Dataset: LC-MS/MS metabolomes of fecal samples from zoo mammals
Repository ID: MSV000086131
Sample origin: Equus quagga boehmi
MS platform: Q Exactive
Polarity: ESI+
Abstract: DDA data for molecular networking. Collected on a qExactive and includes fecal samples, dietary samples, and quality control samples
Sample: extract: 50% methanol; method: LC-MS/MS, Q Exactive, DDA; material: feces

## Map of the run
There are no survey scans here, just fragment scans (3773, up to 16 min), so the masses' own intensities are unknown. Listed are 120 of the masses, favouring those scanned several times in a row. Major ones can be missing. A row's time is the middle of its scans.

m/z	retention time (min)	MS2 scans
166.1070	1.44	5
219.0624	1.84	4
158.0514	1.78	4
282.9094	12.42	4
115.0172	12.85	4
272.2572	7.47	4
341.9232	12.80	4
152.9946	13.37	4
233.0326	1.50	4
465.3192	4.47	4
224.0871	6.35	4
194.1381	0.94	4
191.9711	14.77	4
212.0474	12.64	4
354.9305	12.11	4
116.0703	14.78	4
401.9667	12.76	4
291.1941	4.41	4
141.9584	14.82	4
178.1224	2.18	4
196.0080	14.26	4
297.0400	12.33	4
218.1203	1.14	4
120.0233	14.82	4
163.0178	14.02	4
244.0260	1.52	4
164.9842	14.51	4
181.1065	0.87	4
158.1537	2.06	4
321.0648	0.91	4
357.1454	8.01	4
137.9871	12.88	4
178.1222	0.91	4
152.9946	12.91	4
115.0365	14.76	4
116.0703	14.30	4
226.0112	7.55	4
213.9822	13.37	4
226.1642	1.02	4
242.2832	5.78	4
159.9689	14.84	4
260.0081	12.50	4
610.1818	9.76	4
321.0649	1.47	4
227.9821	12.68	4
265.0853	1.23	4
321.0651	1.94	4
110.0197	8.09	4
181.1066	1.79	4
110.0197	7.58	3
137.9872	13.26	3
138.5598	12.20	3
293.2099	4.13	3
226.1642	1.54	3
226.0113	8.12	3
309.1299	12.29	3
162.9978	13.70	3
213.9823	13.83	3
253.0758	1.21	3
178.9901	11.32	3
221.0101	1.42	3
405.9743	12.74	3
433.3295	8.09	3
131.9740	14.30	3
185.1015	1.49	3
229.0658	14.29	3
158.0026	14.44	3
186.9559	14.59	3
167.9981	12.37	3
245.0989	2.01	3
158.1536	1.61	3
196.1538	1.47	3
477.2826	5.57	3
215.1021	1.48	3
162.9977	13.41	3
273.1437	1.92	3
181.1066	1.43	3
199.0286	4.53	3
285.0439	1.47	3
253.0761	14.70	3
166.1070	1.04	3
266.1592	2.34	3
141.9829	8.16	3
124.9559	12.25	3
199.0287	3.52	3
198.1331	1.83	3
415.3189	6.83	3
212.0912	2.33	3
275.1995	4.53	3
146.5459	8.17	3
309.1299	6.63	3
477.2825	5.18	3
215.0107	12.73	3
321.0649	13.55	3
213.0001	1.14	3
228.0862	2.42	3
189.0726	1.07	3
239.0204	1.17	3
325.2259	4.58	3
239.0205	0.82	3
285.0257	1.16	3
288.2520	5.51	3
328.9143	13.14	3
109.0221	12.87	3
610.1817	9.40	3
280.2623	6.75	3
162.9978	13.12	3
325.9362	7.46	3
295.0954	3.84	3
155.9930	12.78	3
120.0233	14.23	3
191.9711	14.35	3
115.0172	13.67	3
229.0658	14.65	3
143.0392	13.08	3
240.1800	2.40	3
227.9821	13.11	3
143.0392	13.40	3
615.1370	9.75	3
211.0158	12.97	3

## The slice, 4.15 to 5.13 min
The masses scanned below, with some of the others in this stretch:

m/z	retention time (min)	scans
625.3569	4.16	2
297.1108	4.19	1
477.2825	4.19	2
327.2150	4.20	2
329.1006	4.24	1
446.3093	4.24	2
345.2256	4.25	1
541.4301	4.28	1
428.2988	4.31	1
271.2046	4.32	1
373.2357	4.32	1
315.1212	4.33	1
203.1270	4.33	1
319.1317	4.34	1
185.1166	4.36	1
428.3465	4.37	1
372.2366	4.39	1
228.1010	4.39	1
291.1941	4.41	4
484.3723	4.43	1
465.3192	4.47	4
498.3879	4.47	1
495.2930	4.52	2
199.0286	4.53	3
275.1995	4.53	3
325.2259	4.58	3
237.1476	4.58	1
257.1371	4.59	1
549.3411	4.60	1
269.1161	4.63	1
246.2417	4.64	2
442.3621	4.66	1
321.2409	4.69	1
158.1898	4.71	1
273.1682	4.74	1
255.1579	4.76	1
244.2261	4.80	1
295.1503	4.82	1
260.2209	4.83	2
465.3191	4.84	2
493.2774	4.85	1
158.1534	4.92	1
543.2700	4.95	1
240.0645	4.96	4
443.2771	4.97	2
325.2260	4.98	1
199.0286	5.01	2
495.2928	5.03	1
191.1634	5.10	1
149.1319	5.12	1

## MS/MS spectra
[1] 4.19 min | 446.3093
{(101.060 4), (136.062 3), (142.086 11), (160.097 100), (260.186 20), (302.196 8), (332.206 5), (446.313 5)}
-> Tentative composition C23H44NO7+.
Peak assignments: 101.060 = C5H9O2+ | 142.086 = C7H12NO2+ | 160.097 = C7H14NO3+ | 260.186 = C13H26NO4+ | 302.196 = C15H28NO5+ | 332.206 = C16H30NO6+ | 446.313 = C23H44NO7+ precursor
Candidates for C23H43NO7 [M+H]+, with the chance of each: 33% CCC1CCC(C)C(OC2C(C)CC(C)C(OC3OCC(C)(O)C(NC)C3O)C2O)O1 | 67% none of these

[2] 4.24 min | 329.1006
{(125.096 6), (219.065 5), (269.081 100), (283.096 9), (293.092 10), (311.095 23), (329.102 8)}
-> Composition C18H17O6+; not identified further.
Peak assignments: 219.065 = C12H11O4+ | 269.081 = C16H13O4+ | 283.096 = C17H15O4+ | 329.102 = C18H17O6+ precursor

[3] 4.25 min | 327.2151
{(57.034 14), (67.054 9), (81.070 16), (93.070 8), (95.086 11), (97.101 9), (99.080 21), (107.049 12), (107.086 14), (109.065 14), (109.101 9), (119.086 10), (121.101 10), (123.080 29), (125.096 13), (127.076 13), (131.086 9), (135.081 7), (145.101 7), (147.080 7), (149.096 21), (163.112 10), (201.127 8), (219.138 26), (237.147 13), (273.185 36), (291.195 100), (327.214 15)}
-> C18H31O5+; most likely C18H30O5 as [M+H]+. No structure assigned.
Peak assignments: 57.034 = C3H5O+ | 67.054 = C5H7+ | 81.070 = C6H9+ | 93.070 = C7H9+ | 95.086 = C7H11+ | 97.101 = C7H13+ | 99.080 = C6H11O+ | 107.049 = C7H7O+ | 107.086 = C8H11+ | 109.065 = C7H9O+ | 109.101 = C8H13+ | 119.086 = C9H11+ | 121.101 = C9H13+ | 123.080 = C8H11O+ | 125.096 = C8H13O+ | 127.076 = C7H11O2+ | 131.086 = C10H11+ | 135.081 = C9H11O+ | 145.101 = C11H13+ | 147.080 = C10H11O+ | 149.096 = C10H13O+ | 163.112 = C11H15O+ | 273.185 = C18H25O2+ | 291.195 = C18H27O3+ | 327.214 = C18H31O5+ precursor

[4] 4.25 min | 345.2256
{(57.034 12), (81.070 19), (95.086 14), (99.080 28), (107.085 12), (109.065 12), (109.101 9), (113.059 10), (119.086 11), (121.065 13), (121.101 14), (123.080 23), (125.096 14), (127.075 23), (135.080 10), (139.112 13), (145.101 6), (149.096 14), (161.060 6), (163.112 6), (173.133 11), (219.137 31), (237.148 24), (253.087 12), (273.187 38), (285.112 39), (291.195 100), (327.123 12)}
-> C18H33O6+; most likely C18H32O6 as [M+H]+. No structure assigned.
Peak assignments: 57.034 = C3H5O+ | 81.070 = C6H9+ | 95.086 = C7H11+ | 99.080 = C6H11O+ | 107.085 = C8H11+ | 109.065 = C7H9O+ | 109.101 = C8H13+ | 113.059 = C6H9O2+ | 119.086 = C9H11+ | 121.065 = C8H9O+ | 121.101 = C9H13+ | 123.080 = C8H11O+ | 125.096 = C8H13O+ | 127.075 = C7H11O2+ | 135.080 = C9H11O+ | 139.112 = C9H15O+ | 145.101 = C11H13+ | 149.096 = C10H13O+ | 161.060 = C10H9O2+ | 163.112 = C11H15O+ | 173.133 = C13H17+ | 291.195 = C18H27O3+
Candidates for C18H32O6 [M+H]+, with the chance of each: 7% delta14-9-PhytoF, CCC(O)C=CC(O)C1CC(O)C(CCCCCCCC(=O)O)O1 | 5% FA 18:2+4O, CCC(O)C1CC(O)C(C=CC(O)CCCCCCCC(=O)O)O1 | 4% delta14-10-PhytoF, CCC(O)C=CC1OC(C(O)CCCCCCCC(=O)O)CC1O | 84% none of these

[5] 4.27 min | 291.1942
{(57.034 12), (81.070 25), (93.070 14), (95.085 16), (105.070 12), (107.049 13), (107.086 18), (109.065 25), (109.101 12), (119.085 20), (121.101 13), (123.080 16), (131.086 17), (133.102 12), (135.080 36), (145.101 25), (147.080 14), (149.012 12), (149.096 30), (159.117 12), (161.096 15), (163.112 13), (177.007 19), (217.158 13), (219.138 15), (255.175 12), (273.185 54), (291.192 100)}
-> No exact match. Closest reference: 8-[3-oxo-2-[(E)-pent-2-enyl]cyclopenten-1-yl]octanoic acid, CCC=CCC1=C(CCCCCCCC(=O)O)CCC1=O ([M+H]+ 293.2111), shifted by -2.0157 (-H2). That gives C18H26O3 ([M+H]+). The scaffold is a hypothesis.
Peak assignments: 81.070 = C6H9+ | 93.070 = C7H9+ | 95.085 = C7H11+ | 105.070 = C8H9+ | 107.049 = C7H7O+ | 107.086 = C8H11+ | 109.065 = C7H9O+ | 109.101 = C8H13+ | 119.085 = C9H11+ | 121.101 = C9H13+ | 123.080 = C8H11O+ | 131.086 = C10H11+ | 133.102 = C10H13+ | 135.080 = C9H11O+ | 145.101 = C11H13+ | 147.080 = C10H11O+ | 149.096 = C10H13O+ | 159.117 = C12H15+ | 161.096 = C11H13O+ | 163.112 = C11H15O+ | 219.138 = C14H19O2+ | 255.175 = C18H23O+ | 273.185 = C18H25O2+

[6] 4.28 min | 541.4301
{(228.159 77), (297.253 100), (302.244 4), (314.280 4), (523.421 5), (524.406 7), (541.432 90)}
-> C29H57N4O5+; most likely C29H56N4O5 as [M+H]+. No structure assigned. Likely class: Fatty Acyls.
Peak assignments: 228.159 = C12H22NO3+ | 297.253 = C17H33N2O2+ | 314.280 = C17H36N3O2+ | 523.421 = C29H55N4O4+ | 524.406 = C29H54N3O5+ | 541.432 = C29H57N4O5+ precursor

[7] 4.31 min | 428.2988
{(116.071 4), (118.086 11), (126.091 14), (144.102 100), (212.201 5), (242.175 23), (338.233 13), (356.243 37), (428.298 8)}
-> Tentative composition C23H42NO6+.
Peak assignments: 118.086 = C5H12NO2+ | 126.091 = C7H12NO+ | 144.102 = C7H14NO2+ | 212.201 = C13H26NO+ | 242.175 = C13H24NO3+ | 338.233 = C19H32NO4+ | 356.243 = C19H34NO5+ | 428.298 = C23H42NO6+ precursor

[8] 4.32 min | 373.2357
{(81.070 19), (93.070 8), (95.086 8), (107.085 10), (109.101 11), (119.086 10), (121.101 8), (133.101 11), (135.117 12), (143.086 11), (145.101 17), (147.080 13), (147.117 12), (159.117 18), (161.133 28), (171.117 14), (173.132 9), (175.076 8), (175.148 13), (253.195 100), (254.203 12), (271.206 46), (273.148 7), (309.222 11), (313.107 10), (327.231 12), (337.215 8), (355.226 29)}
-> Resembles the [M+H-H2O]+ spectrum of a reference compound (CC1(C(=O)O)CCCC2(C)C1CCC13CC(CCC21)C1(CO)OC31, m/z 317.2111); the precursor differs by +C3H4O. Ion formula C23H33O4+. Treat the relationship as a lead only.
Peak assignments: 81.070 = C6H9+ | 93.070 = C7H9+ | 95.086 = C7H11+ | 107.085 = C8H11+ | 109.101 = C8H13+ | 119.086 = C9H11+ | 121.101 = C9H13+ | 133.101 = C10H13+ | 135.117 = C10H15+ | 143.086 = C11H11+ | 145.101 = C11H13+ | 147.080 = C10H11O+ | 147.117 = C11H15+ | 159.117 = C12H15+ | 171.117 = C13H15+ | 173.132 = C13H17+ | 253.195 = C19H25+ | 254.203 = C19H26+• | 271.206 = C19H27O+ | 309.222 = C22H29O+ | 327.231 = C22H31O2+ | 337.215 = C23H29O2+ | 355.226 = C23H31O3+

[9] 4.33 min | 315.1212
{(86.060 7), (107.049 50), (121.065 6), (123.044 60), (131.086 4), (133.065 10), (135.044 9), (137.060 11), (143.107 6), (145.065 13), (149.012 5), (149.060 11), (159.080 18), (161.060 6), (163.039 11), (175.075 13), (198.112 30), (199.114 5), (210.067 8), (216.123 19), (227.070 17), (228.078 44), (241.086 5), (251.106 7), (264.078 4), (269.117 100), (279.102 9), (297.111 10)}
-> C18H19O5+; most likely C18H18O5 as [M+H]+. No structure assigned.
Peak assignments: 107.049 = C7H7O+ | 121.065 = C8H9O+ | 123.044 = C7H7O2+ | 133.065 = C9H9O+ | 135.044 = C8H7O2+ | 137.060 = C8H9O2+ | 145.065 = C10H9O+ | 149.060 = C9H9O2+ | 159.080 = C11H11O+ | 161.060 = C10H9O2+ | 163.039 = C9H7O3+ | 175.075 = C11H11O2+ | 227.070 = C14H11O3+ | 228.078 = C14H12O3+• | 241.086 = C15H13O3+ | 251.106 = C17H15O2+ | 269.117 = C17H17O3+ | 279.102 = C18H15O3+ | 297.111 = C18H17O4+

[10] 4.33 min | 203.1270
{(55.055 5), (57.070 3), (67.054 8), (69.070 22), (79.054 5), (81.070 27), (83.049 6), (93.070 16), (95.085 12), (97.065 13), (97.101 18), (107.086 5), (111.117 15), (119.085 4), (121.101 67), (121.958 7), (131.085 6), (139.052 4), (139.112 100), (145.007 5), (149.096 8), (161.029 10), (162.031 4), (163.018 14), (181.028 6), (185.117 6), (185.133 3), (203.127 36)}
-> Sebacic acid, C10H18O4, [M+H]+, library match (level 2). SMILES O=C(O)CCCCCCCCC(=O)O.
Peak assignments: 55.055 = C4H7+ | 67.054 = C5H7+ | 69.070 = C5H9+ | 79.054 = C6H7+ | 81.070 = C6H9+ | 83.049 = C5H7O+ | 93.070 = C7H9+ | 95.085 = C7H11+ | 97.065 = C6H9O+ | 97.101 = C7H13+ | 107.086 = C8H11+ | 111.117 = C8H15+ | 121.101 = C9H13+ | 131.085 = C10H11+ | 139.112 = C9H15O+ | 149.096 = C10H13O+ | 203.127 = C10H19O4+ precursor

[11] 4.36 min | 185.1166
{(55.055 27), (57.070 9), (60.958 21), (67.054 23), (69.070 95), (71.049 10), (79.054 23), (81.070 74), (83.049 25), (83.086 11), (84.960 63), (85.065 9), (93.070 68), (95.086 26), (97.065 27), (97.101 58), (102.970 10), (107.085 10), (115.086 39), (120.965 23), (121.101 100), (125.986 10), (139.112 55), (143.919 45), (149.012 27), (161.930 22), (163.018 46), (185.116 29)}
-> Appears at about the same time as scan 10, and the two masses fit one molecule, C10H18O4, as [M+H]+ there and [M+H-H2O]+ here. The ion is then C10H17O3+.
Peak assignments: 55.055 = C4H7+ | 57.070 = C4H9+ | 67.054 = C5H7+ | 69.070 = C5H9+ | 71.049 = C4H7O+ | 79.054 = C6H7+ | 81.070 = C6H9+ | 83.049 = C5H7O+ | 83.086 = C6H11+ | 85.065 = C5H9O+ | 93.070 = C7H9+ | 95.086 = C7H11+ | 97.065 = C6H9O+ | 97.101 = C7H13+ | 107.085 = C8H11+ | 121.101 = C9H13+ | 139.112 = C9H15O+ | 185.116 = C10H17O3+ precursor
Candidates for C10H18O4 [M+H-H2O]+, with the chance of each: 36% Sebacic acid, O=C(O)CCCCCCCCC(=O)O | 64% none of these

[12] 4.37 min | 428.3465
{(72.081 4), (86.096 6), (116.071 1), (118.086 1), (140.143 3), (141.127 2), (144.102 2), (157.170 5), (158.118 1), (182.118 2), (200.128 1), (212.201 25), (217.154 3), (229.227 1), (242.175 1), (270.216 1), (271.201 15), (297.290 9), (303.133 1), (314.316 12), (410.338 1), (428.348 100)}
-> C23H46N3O4+; most likely C23H45N3O4 as [M+H]+. No structure assigned.
Peak assignments: 72.081 = C4H10N+ | 86.096 = C5H12N+ | 116.071 = C5H10NO2+ | 118.086 = C5H12NO2+ | 140.143 = C9H18N+ | 141.127 = C9H17O+ | 144.102 = C7H14NO2+ | 157.170 = C9H21N2+ | 158.118 = C8H16NO2+ | 182.118 = C10H16NO2+ | 200.128 = C10H18NO3+ | 212.201 = C13H26NO+ | 217.154 = C10H21N2O3+ | 229.227 = C13H29N2O+ | 270.216 = C14H28N3O2+ | 271.201 = C14H27N2O3+ | 297.290 = C18H37N2O+ | 314.316 = C18H40N3O+ | 428.348 = C23H46N3O4+ precursor
Candidates for C23H45N3O4 [M+H]+, with the chance of each: 19% CCCCCCCCC(=O)NCCCCNCCCCCNC(=O)CCCC(=O)O (in silico) | 81% none of these

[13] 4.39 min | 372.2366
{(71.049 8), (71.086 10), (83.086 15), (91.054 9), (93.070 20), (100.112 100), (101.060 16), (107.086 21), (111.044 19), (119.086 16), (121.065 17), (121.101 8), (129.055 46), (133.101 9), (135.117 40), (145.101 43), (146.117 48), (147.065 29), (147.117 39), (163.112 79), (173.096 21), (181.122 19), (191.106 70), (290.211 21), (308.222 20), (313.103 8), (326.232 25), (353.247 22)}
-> C19H34NO6+; most likely C19H33NO6 as [M+H]+. No structure assigned.
Peak assignments: 71.049 = C4H7O+ | 71.086 = C5H11+ | 83.086 = C6H11+ | 91.054 = C7H7+ | 93.070 = C7H9+ | 100.112 = C6H14N+ | 101.060 = C5H9O2+ | 107.086 = C8H11+ | 111.044 = C6H7O2+ | 119.086 = C9H11+ | 121.065 = C8H9O+ | 121.101 = C9H13+ | 129.055 = C6H9O3+ | 133.101 = C10H13+ | 135.117 = C10H15+ | 145.101 = C11H13+ | 146.117 = C7H16NO2+ | 147.065 = C6H11O4+ | 147.117 = C11H15+ | 163.112 = C11H15O+ | 173.096 = C12H13O+ | 181.122 = C11H17O2+ | 191.106 = C12H15O2+ | 290.211 = C18H28NO2+ | 308.222 = C18H30NO3+ | 326.232 = C18H32NO4+

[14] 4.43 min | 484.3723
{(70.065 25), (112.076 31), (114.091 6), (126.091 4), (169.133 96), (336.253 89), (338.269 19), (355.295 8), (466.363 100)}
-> Formula only (level 4): C26H49N3O5, [M+H]+.
Peak assignments: 70.065 = C4H8N+ | 112.076 = C6H10NO+ | 114.091 = C6H12NO+ | 126.091 = C7H12NO+ | 169.133 = C9H17N2O+ | 336.253 = C20H34NO3+ | 338.269 = C20H36NO3+ | 355.295 = C20H39N2O3+ | 466.363 = C26H48N3O4+

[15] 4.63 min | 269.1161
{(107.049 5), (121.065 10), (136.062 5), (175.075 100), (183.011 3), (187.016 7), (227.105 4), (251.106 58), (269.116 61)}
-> Composition C17H17O3+; not identified further.
Peak assignments: 107.049 = C7H7O+ | 121.065 = C8H9O+ | 175.075 = C11H11O2+ | 251.106 = C17H15O2+ | 269.116 = C17H17O3+ precursor

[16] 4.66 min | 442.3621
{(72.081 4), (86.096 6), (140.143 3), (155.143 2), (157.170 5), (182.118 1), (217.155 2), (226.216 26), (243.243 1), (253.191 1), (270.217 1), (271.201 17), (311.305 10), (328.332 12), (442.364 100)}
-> C24H48N3O4+; most likely C24H47N3O4 as [M+H]+. No structure assigned. Likely class: Fatty Acyls.
Peak assignments: 72.081 = C4H10N+ | 86.096 = C5H12N+ | 140.143 = C9H18N+ | 155.143 = C10H19O+ | 157.170 = C9H21N2+ | 182.118 = C10H16NO2+ | 217.155 = C10H21N2O3+ | 226.216 = C14H28NO+ | 243.243 = C14H31N2O+ | 270.217 = C14H28N3O2+ | 271.201 = C14H27N2O3+ | 311.305 = C19H39N2O+ | 328.332 = C19H42N3O+ | 442.364 = C24H48N3O4+ precursor
Candidates for C24H47N3O4 [M+H]+, with the chance of each: 22% CCCCCCCCCC(=O)NCCCCNCCCCCNC(=O)CCCC(=O)O (in silico) | 78% none of these

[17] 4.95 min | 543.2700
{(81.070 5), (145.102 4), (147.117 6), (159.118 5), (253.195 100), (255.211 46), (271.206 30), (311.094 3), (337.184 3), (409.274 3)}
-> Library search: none. Formula: undetermined. Small ions: 147.117 C11H15+, 81.070 C6H9+.

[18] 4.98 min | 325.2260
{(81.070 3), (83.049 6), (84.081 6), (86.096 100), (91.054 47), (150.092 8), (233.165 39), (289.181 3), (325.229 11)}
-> Likely Denatonium, CC[N+](CC)(CC(=O)Nc1c(C)cccc1C)Cc1ccccc1 (C21H29N2O, [M]+). Likely class: Carboxylic acids and derivatives.
Peak assignments: 83.049 = C5H7O+ | 84.081 = C5H10N+ | 86.096 = C5H12N+ | 91.054 = C7H7+ benzyl/tropylium | 150.092 = C9H12NO+ (piece *C(=O)Nc1c(C)cccc1C) | 233.165 = C14H21N2O+ | 325.229 = C21H29N2O+ precursor
Candidates for C21H29N2O [M]+, with the chance of each: 88% Denatonium, CC[N+](CC)(CC(=O)Nc1c(C)cccc1C)Cc1ccccc1 | 12% none of these

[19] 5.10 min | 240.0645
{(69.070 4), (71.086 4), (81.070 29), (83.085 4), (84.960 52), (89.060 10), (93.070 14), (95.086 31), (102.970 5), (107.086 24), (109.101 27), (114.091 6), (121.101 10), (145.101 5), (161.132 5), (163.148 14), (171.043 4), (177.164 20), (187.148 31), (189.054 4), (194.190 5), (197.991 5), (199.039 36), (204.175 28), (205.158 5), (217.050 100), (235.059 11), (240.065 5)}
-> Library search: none. Formula: undetermined. Small ions: 114.091 C6H12NO+, 93.070 C7H9+, 89.060 C4H9O2+, 81.070 C6H9+.

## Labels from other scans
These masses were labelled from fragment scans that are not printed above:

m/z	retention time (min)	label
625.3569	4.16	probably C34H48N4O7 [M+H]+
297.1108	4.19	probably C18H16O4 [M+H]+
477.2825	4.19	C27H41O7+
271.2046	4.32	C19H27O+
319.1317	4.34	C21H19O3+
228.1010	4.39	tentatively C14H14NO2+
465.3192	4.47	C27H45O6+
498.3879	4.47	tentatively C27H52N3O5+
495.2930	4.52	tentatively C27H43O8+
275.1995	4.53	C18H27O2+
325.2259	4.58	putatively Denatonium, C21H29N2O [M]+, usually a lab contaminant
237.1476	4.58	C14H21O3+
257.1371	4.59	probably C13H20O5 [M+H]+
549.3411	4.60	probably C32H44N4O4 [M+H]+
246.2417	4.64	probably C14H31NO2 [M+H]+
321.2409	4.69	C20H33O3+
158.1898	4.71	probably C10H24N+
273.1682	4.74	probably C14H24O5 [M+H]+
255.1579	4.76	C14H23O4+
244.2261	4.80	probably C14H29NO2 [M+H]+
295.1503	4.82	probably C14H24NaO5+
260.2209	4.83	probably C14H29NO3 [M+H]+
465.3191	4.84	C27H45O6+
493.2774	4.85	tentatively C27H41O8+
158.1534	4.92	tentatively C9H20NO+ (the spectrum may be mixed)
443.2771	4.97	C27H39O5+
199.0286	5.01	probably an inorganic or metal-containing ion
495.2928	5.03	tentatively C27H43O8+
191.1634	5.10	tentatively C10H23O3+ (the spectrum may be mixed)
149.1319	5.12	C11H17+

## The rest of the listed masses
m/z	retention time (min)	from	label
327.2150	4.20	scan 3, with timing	probably [M+H-H2O]+ of the molecule that gives 345.2256 (C18H32O6)
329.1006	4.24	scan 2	C18H17O6+
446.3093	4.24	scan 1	tentatively C23H44NO7+
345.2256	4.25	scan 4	probably C18H32O6 [M+H]+
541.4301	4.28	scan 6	probably C29H56N4O5 [M+H]+
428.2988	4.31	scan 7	tentatively C23H42NO6+
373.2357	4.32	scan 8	C23H33O4+
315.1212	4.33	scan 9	probably C18H18O5 [M+H]+
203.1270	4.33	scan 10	putatively Sebacic acid, C10H18O4 [M+H]+
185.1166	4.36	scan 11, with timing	probably [M+H-H2O]+ of the molecule that gives 203.1270 (putatively Sebacic acid)
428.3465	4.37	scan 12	probably C23H45N3O4 [M+H]+
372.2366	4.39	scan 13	probably C19H33NO6 [M+H]+
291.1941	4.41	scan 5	probably C18H26O3 [M+H]+
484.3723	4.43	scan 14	probably C26H49N3O5 [M+H]+
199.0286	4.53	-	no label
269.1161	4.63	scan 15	C17H17O3+
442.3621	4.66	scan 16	probably C24H47N3O4 [M+H]+
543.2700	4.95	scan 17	no label
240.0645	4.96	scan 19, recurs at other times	no label (perhaps background, or a peak's tail)
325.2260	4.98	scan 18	likely Denatonium, C21H29N2O [M]+, usually a lab contaminant

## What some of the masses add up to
- At 4.25 min, 2 masses probably come from one molecule, C18H32O6: 345.2256 [M+H]+ and 327.2150 [M+H-H2O]+.
- At 4.33 min, 2 masses probably come from one molecule, putatively Sebacic acid (C10H18O4): 203.1270 [M+H]+ and 185.1166 [M+H-H2O]+.